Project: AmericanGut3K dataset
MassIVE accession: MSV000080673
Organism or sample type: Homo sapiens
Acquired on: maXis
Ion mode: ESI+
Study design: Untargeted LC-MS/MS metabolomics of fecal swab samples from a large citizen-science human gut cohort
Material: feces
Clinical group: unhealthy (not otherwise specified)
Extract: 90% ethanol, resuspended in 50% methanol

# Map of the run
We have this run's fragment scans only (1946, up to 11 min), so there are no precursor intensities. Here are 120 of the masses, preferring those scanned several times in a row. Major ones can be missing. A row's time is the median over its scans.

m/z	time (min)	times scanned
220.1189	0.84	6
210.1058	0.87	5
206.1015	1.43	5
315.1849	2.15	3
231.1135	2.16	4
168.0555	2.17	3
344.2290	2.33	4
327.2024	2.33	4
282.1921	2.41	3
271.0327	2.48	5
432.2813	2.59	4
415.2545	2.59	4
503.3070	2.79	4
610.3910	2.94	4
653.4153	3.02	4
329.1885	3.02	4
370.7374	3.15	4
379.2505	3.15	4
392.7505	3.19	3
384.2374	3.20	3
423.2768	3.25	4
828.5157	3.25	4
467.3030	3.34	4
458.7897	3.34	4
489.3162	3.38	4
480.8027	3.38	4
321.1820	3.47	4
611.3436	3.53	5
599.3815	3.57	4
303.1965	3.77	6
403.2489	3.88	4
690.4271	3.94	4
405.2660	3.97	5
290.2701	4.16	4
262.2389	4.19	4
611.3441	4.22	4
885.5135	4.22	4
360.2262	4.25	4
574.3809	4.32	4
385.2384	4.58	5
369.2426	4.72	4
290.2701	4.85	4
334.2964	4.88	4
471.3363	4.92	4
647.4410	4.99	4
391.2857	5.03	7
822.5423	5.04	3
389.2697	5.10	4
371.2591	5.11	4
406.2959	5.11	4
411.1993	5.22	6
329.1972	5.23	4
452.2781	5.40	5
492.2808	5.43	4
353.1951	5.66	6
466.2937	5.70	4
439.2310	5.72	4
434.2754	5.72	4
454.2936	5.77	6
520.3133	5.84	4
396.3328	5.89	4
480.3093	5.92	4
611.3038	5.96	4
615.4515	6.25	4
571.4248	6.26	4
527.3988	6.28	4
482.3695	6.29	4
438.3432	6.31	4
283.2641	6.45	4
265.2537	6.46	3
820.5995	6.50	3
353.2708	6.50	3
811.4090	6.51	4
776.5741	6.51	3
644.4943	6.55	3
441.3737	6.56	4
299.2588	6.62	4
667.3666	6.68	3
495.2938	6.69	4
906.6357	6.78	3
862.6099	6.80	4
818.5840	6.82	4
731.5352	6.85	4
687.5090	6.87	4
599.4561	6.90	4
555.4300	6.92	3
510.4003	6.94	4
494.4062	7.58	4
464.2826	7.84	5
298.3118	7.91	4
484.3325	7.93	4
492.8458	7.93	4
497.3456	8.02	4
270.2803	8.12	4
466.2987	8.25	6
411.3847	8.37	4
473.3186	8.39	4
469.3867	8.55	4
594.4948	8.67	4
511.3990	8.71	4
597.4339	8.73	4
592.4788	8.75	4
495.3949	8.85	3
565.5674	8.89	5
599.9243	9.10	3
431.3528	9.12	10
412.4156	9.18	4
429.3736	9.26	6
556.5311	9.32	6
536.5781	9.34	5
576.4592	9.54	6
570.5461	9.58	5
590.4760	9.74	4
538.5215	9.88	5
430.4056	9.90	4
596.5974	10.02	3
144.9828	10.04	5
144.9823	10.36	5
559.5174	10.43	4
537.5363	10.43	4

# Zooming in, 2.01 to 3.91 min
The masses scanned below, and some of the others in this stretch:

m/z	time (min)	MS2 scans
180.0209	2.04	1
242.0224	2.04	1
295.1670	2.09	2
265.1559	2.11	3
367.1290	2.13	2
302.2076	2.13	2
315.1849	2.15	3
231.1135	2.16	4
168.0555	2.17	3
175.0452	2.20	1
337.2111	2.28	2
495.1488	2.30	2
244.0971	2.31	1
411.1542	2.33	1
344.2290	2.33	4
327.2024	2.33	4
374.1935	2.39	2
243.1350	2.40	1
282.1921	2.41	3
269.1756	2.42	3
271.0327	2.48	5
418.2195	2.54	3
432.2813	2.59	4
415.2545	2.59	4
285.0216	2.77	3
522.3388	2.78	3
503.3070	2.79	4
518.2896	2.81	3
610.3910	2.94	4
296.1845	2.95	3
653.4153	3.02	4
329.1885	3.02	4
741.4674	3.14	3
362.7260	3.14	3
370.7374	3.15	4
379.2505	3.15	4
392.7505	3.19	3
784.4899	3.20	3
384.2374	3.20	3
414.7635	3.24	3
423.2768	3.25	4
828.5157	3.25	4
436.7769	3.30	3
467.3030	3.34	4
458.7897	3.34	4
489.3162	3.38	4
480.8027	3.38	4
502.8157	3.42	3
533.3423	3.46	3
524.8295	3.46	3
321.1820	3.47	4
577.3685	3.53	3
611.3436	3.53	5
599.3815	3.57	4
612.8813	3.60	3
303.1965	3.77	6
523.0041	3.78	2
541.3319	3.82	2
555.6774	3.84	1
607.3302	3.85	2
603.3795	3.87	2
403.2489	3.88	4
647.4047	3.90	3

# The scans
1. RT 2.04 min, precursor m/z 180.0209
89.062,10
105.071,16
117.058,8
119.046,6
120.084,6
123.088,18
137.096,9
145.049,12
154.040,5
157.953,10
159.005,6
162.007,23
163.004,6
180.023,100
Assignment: Best ion formula, uncertain: C9H7ClNO+.

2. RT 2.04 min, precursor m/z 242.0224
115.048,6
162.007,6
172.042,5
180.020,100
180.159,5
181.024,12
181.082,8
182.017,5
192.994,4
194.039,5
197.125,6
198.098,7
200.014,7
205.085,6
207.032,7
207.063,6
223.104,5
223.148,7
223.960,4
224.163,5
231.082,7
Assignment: Best ion formula, uncertain: C10H9ClNO4+. A better scan would help confirm this.

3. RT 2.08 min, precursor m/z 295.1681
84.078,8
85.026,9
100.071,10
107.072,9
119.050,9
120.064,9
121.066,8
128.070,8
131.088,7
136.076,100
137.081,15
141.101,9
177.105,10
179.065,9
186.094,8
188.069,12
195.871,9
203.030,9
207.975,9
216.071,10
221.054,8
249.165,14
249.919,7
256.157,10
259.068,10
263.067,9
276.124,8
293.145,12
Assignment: Tentative formulas, best first: C12H27N2O4S+ 0.29. By mass alone: 121.066 C8H9O+, 107.072 C4H11O3+.

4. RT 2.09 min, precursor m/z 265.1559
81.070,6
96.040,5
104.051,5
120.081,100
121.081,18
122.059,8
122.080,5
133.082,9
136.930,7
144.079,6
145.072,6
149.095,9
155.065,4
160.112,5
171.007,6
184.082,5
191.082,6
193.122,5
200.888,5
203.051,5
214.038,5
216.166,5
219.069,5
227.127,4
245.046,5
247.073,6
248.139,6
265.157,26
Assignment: Ion C14H21N2O3+, likely [M+H]+ of C14H20N2O3; structure open. A better scan would help confirm this. (p = 0.87).
Ranked candidates for C14H20N2O3 [M+H]+: Phenylalanylvaline, CC(C)C(NC(=O)C(N)Cc1ccccc1)C(=O)O (0.13) | none of these (0.87)
Assigned peaks: 81.070 = C6H9+ | 104.051 = C7H6N+ | 120.081 = C8H10N+ | 160.112 = C11H14N+ | 191.082 = C10H11N2O2+ (C4H10O lost) | 193.122 = C12H17O2+ (C2H4N2O lost) | 265.157 = precursor

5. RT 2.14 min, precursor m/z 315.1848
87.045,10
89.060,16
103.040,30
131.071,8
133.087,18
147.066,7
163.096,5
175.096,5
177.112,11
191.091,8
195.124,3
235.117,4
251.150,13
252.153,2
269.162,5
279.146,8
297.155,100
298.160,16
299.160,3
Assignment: Probably not a sample metabolite as such: magnesium adduct ion, MgC15H31O3S+. (p = 0.50)

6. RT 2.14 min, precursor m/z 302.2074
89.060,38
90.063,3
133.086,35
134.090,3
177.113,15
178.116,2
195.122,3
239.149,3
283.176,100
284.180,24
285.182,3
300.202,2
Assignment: Probably not a sample metabolite as such: magnesium adduct ion, MgC16H31O2Na+. (p = 0.53)

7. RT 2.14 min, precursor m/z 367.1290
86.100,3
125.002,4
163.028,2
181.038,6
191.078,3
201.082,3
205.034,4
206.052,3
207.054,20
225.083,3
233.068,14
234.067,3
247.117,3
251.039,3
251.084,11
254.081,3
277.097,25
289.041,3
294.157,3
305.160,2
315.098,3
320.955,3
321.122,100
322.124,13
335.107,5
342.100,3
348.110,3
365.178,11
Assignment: Best ion formula, uncertain: C20H19N2O5+. A better scan would help confirm this.

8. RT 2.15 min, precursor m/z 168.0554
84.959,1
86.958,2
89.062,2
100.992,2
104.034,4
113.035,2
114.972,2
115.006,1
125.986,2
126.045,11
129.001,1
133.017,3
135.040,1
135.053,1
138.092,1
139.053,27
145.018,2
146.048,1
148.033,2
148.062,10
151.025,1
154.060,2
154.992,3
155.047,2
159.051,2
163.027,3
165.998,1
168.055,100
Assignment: Mass differences fit C2H2O to 126.045.

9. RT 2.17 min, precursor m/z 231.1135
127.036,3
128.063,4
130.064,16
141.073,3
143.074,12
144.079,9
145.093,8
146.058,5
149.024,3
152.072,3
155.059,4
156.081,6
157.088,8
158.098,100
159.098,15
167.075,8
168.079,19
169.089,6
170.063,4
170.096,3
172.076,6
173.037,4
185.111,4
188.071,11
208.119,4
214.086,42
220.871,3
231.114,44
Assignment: Likely Tetrahydroharman-3-carboxylic acid, CC1NC(C(=O)O)Cc2c1[nH]c1ccccc21 (C13H14N2O2, [M+H]+). (p = 0.80). Likely class: Harmala alkaloids. A better scan would help confirm this.
Ranked candidates for C13H14N2O2 [M+H]+: Tetrahydroharman-3-carboxylic acid, CC1NC(C(=O)O)Cc2c1[nH]c1ccccc21 (0.80) | none of these (0.20)
Assigned peaks: 143.074 = C10H9N+• | 156.081 = C11H10N+ (C2H5NO2 lost) | 158.098 = C11H12N+ (C2H3NO2 lost) | 172.076 = C11H10NO+ (C2H5NO lost) | 188.071 = C11H10NO2+ (C2H5N lost) | 214.086 = C13H12NO2+ (NH3 lost) | 231.114 = precursor

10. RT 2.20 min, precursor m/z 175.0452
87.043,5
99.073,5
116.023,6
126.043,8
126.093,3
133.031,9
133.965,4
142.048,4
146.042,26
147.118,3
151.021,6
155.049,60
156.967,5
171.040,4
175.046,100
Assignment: Unknown.

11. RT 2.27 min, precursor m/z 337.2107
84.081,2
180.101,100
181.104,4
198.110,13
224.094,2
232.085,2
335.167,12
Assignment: Ion formula C16H30N2NaO4+; adduct and structure open. A better scan would help confirm this. (p = 0.90).
Assigned peaks: 180.101 = C8H15NNaO2+ | 198.110 = C8H17NNaO3+

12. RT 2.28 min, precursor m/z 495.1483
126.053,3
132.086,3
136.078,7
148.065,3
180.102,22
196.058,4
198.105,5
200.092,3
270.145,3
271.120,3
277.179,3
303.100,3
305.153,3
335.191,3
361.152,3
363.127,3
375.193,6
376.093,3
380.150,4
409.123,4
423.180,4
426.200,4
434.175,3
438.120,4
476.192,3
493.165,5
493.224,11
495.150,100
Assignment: Best ion formula, uncertain: C19H28KN4O9+. This ion alone may not settle the call. (p = 0.64).
Assigned peaks: 196.058 = C4H10N3O6+ | 198.105 = C14H14O+• | 200.092 = C9H14NO4+ | 270.145 = C12H20N3O4+ | 305.153 = C16H26KO3+ | 363.127 = C11H24KN4O7+ | 380.150 = C17H27KNO6+ | 438.120 = C18H25KNO9+ (CH3N3 lost) | 495.150 = precursor

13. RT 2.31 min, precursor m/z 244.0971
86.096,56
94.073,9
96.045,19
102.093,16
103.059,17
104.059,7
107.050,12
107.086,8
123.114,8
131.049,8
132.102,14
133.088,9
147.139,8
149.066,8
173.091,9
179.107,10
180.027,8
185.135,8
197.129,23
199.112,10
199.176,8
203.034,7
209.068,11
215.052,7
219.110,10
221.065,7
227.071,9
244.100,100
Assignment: Mass differences fit NH3 to 227.071. By mass alone: 107.086 C8H11+, 107.050 C7H7O+, 102.093 C5H12NO+.

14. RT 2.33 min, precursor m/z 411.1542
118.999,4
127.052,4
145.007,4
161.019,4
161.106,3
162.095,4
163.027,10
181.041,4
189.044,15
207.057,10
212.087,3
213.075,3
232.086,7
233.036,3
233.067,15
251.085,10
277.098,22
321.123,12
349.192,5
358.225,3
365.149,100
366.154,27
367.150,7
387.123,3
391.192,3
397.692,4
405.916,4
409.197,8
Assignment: Ion C22H23N2O6+, likely [M+H]+ of C22H22N2O6; structure open. A better scan would help confirm this. (p = 0.74).
Ranked candidates for C22H22N2O6 [M+H]+: COc1cccc(C2NC(Cc3ccccc3)(C(=O)O)C3C(=O)N(C)C(=O)C23)c1O (0.14) | CCC1(C(=O)O)NC(c2cccc(OC)c2O)C2C(=O)N(c3ccccc3)C(=O)C21 (0.13) | COc1cccc(C2NC(C)(C(=O)O)C3C(=O)N(Cc4ccccc4)C(=O)C23)c1O (0.03) | COc1ccc(C2NC(C)(C(=O)O)C3C(=O)N(Cc4ccccc4)C(=O)C23)c(O)c1 (0.03) | none of these (0.67)
Assigned peaks: 163.027 = C8H5NO3+• | 207.057 = C13H7N2O+ | 251.085 = C20H11+ | 277.098 = C17H13N2O2+ | 321.123 = C19H17N2O3+ (C3H6O3 lost) | 365.149 = C21H21N2O4+ (CH2O2 lost)

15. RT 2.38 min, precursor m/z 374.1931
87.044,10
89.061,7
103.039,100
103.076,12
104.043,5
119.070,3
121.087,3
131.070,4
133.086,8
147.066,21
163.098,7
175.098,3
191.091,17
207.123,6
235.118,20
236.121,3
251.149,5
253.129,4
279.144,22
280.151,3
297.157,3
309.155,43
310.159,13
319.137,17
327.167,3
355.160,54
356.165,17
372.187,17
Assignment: By mass alone: 103.076 C5H11O2+, 103.039 C4H7O3+, 89.061 C4H9O2+, 87.044 C4H7O2+.

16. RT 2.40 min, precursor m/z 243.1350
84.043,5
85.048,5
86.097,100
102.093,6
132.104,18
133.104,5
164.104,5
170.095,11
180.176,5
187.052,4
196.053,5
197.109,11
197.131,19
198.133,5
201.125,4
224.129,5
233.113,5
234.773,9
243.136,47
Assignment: Ion C11H19N2O4+, likely [M+H]+ of C11H18N2O4; structure open. (p = 0.80). Likely class: Carboxylic acids and derivatives.
Ranked candidates for C11H18N2O4 [M+H]+: Pyroglutamylleucine, CC(C)CC(NC(=O)C1CCC(=O)N1)C(=O)O (0.08) | CC=C(NC=O)C(=O)NC(CC(C)C)C(=O)O (in silico) (0.03) | none of these (0.89)
Assigned peaks: 86.097 = C5H12N+ | 201.125 = C9H17N2O3+ (C2H2O lost) | 243.136 = precursor

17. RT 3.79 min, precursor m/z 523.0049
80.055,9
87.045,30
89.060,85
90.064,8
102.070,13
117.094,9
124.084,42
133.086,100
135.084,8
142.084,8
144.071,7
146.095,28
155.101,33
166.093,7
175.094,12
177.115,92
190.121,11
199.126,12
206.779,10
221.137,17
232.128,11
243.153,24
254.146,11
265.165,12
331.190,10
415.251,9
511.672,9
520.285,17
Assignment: By mass alone: 89.060 C4H9O2+, 87.045 C4H7O2+.

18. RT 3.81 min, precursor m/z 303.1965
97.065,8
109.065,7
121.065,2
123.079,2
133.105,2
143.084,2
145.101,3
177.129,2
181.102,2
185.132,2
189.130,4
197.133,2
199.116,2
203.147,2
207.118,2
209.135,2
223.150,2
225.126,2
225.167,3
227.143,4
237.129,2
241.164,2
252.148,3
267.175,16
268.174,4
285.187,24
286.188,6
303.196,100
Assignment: Ion formula C19H27O3+; adduct and structure open. A better scan would help confirm this. (p = 0.97).
Ranked candidates for C19H26O3 [M+H]+: formestane, CC12CCC3C(CCC4=C(O)C(=O)CCC43C)C1CCC2=O (0.09) | 4-Androsten-11beta-ol-3,17-dione, CC12CC(O)C3C(CCC4=CC(=O)CCC43C)C1CCC2=O (0.08) | CCC12CC(O)C3C4CCC(=O)C=C4CCC3C1CCC2=O (0.04) | 7-Keto-dehydroepiandrosterone, CC12CCC3C(C(=O)C=C4CC(O)CCC43C)C1CCC2=O (0.04) | none of these (0.75)
Assigned peaks: 97.065 = C6H9O+ | 109.065 = C7H9O+ | 121.065 = C8H9O+ | 145.101 = C11H13+ | 177.129 = C12H17O+ | 197.133 = C15H17+ | 207.118 = C16H15+ | 223.150 = C17H19+ | 227.143 = C16H19O+ (C3H8O2 lost) | 237.129 = C17H17O+ | 267.175 = C19H23O+ (2 H2O lost) | 285.187 = C19H25O2+ (H2O lost) | 303.196 = precursor

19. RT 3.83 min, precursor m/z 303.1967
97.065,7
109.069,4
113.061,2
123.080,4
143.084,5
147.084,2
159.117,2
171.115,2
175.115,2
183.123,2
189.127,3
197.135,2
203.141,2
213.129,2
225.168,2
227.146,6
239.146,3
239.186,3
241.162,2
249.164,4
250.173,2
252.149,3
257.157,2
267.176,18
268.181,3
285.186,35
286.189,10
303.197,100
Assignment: Ion formula C19H27O3+; adduct and structure open. A better scan would help confirm this. (p = 0.98).
Ranked candidates for C19H26O3 [M+H]+: formestane, CC12CCC3C(CCC4=C(O)C(=O)CCC43C)C1CCC2=O (0.09) | 4-Androsten-11beta-ol-3,17-dione, CC12CC(O)C3C(CCC4=CC(=O)CCC43C)C1CCC2=O (0.08) | CCC12CC(O)C3C4CCC(=O)C=C4CCC3C1CCC2=O (0.04) | 7-Keto-dehydroepiandrosterone, CC12CCC3C(C(=O)C=C4CC(O)CCC43C)C1CCC2=O (0.04) | none of these (0.75)
Assigned peaks: 97.065 = C6H9O+ | 113.061 = C6H9O2+ | 159.117 = C12H15+ | 213.129 = C15H17O+ (C4H10O2 lost) | 249.164 = C19H21+ (3 H2O lost) | 267.176 = C19H23O+ (2 H2O lost) | 285.186 = C19H25O2+ (H2O lost) | 303.197 = precursor

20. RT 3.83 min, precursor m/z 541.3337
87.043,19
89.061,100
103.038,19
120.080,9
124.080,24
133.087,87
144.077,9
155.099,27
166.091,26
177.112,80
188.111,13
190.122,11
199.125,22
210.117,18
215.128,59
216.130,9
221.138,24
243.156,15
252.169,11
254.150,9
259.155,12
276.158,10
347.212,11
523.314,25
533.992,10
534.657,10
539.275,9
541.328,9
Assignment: By mass alone: 144.077 C5H10N3O2+, 89.061 C4H9O2+, 87.043 C4H7O2+.

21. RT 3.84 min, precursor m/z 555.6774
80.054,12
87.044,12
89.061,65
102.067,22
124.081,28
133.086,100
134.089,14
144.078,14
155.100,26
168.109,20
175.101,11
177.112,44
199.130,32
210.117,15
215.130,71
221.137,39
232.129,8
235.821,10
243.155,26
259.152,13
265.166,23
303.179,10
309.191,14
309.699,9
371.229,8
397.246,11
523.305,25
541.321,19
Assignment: By mass alone: 89.061 C4H9O2+, 87.044 C4H7O2+.

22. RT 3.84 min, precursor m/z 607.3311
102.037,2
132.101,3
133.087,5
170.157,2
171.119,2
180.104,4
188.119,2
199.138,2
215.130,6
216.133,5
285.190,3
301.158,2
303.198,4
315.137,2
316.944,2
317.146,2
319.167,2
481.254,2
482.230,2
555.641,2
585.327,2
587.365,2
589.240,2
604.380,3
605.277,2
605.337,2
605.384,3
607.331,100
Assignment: Best ion formula, uncertain: C29H51O13+. A better scan would help confirm this.

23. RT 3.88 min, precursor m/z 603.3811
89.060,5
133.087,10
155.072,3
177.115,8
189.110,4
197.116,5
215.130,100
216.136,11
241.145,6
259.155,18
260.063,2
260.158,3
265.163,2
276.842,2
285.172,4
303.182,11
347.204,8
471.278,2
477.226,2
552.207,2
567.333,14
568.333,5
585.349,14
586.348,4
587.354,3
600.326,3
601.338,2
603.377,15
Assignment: By mass alone: 89.060 C4H9O2+.

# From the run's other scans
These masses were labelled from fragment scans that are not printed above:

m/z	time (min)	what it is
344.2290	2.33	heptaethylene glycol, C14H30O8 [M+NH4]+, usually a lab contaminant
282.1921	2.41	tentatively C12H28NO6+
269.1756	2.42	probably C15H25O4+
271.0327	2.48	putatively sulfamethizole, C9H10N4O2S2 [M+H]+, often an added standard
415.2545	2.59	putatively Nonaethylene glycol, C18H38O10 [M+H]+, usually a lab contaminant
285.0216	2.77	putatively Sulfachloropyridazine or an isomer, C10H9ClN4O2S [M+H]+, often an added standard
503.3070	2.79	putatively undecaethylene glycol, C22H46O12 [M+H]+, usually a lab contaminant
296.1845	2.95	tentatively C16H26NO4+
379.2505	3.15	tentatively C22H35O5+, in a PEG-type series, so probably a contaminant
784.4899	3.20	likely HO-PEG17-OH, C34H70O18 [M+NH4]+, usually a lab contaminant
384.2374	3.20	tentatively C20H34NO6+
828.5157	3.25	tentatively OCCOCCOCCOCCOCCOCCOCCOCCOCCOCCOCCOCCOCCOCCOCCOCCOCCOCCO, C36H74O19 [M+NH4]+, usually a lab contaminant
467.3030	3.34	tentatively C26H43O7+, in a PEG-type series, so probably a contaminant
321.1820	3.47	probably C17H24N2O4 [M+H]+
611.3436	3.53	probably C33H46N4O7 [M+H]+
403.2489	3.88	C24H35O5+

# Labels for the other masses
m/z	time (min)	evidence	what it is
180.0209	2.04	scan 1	tentatively C9H7ClNO+
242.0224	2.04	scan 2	tentatively C10H9ClNO4+
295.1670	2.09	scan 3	unlabelled
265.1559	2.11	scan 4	probably C14H20N2O3 [M+H]+
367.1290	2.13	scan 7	tentatively C20H19N2O5+
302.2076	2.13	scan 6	probably a magnesium adduct ion
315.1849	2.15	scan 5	probably a magnesium adduct ion
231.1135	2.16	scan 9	likely Tetrahydroharman-3-carboxylic acid, C13H14N2O2 [M+H]+
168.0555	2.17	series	likely an ethoxylated polymer, in a series with steps of C2H4O
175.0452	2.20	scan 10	unlabelled
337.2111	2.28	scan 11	probably C16H30N2NaO4+
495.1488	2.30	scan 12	tentatively C19H28KN4O9+
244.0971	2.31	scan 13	unlabelled
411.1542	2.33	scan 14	probably C22H22N2O6 [M+H]+
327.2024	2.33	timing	probably [M+H]+ of the molecule that gives 344.2290 (heptaethylene glycol), usually a lab contaminant
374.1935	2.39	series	likely an ethoxylated polymer, in a series with steps of C2H4O
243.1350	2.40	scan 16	probably C11H18N2O4 [M+H]+
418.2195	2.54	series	likely an ethoxylated polymer, in a series with steps of C2H4O
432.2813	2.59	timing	probably [M+NH4]+ of the molecule that gives 415.2545 (putatively Nonaethylene glycol), usually a lab contaminant
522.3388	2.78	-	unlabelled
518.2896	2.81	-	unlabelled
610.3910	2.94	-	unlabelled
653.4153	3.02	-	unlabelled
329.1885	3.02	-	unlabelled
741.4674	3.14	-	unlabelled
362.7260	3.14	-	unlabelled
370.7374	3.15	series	likely an ethoxylated polymer, in a series with steps of C2H4O
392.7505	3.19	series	likely an ethoxylated polymer, in a series with steps of C2H4O
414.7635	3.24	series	likely an ethoxylated polymer, in a series with steps of C2H4O
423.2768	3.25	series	likely an ethoxylated polymer, in a series with steps of C2H4O
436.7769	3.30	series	likely an ethoxylated polymer, in a series with steps of C2H4O
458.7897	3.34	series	likely an ethoxylated polymer, in a series with steps of C2H4O
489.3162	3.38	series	likely an ethoxylated polymer, in a series with steps of C2H4O
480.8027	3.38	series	likely an ethoxylated polymer, in a series with steps of C2H4O
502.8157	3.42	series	likely an ethoxylated polymer, in a series with steps of C2H4O
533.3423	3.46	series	likely an ethoxylated polymer, in a series with steps of C2H4O
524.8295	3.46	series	likely an ethoxylated polymer, in a series with steps of C2H4O
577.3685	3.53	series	likely an ethoxylated polymer, in a series with steps of C2H4O
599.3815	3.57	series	likely an ethoxylated polymer, in a series with steps of C2H4O
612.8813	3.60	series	likely an ethoxylated polymer, in a series with steps of C2H4O
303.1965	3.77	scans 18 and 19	probably C19H27O3+
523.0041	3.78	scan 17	unlabelled
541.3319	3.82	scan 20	unlabelled
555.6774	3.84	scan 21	unlabelled
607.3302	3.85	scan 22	tentatively C29H51O13+
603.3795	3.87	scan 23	unlabelled
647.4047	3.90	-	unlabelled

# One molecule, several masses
- At 2.33 min, 2 masses probably come from one molecule, heptaethylene glycol (C14H30O8), usually a lab contaminant: 344.2290 [M+NH4]+ and 327.2024 [M+H]+.
- At 2.59 min, 2 masses probably come from one molecule, putatively Nonaethylene glycol (C18H38O10), usually a lab contaminant: 415.2545 [M+H]+ and 432.2813 [M+NH4]+.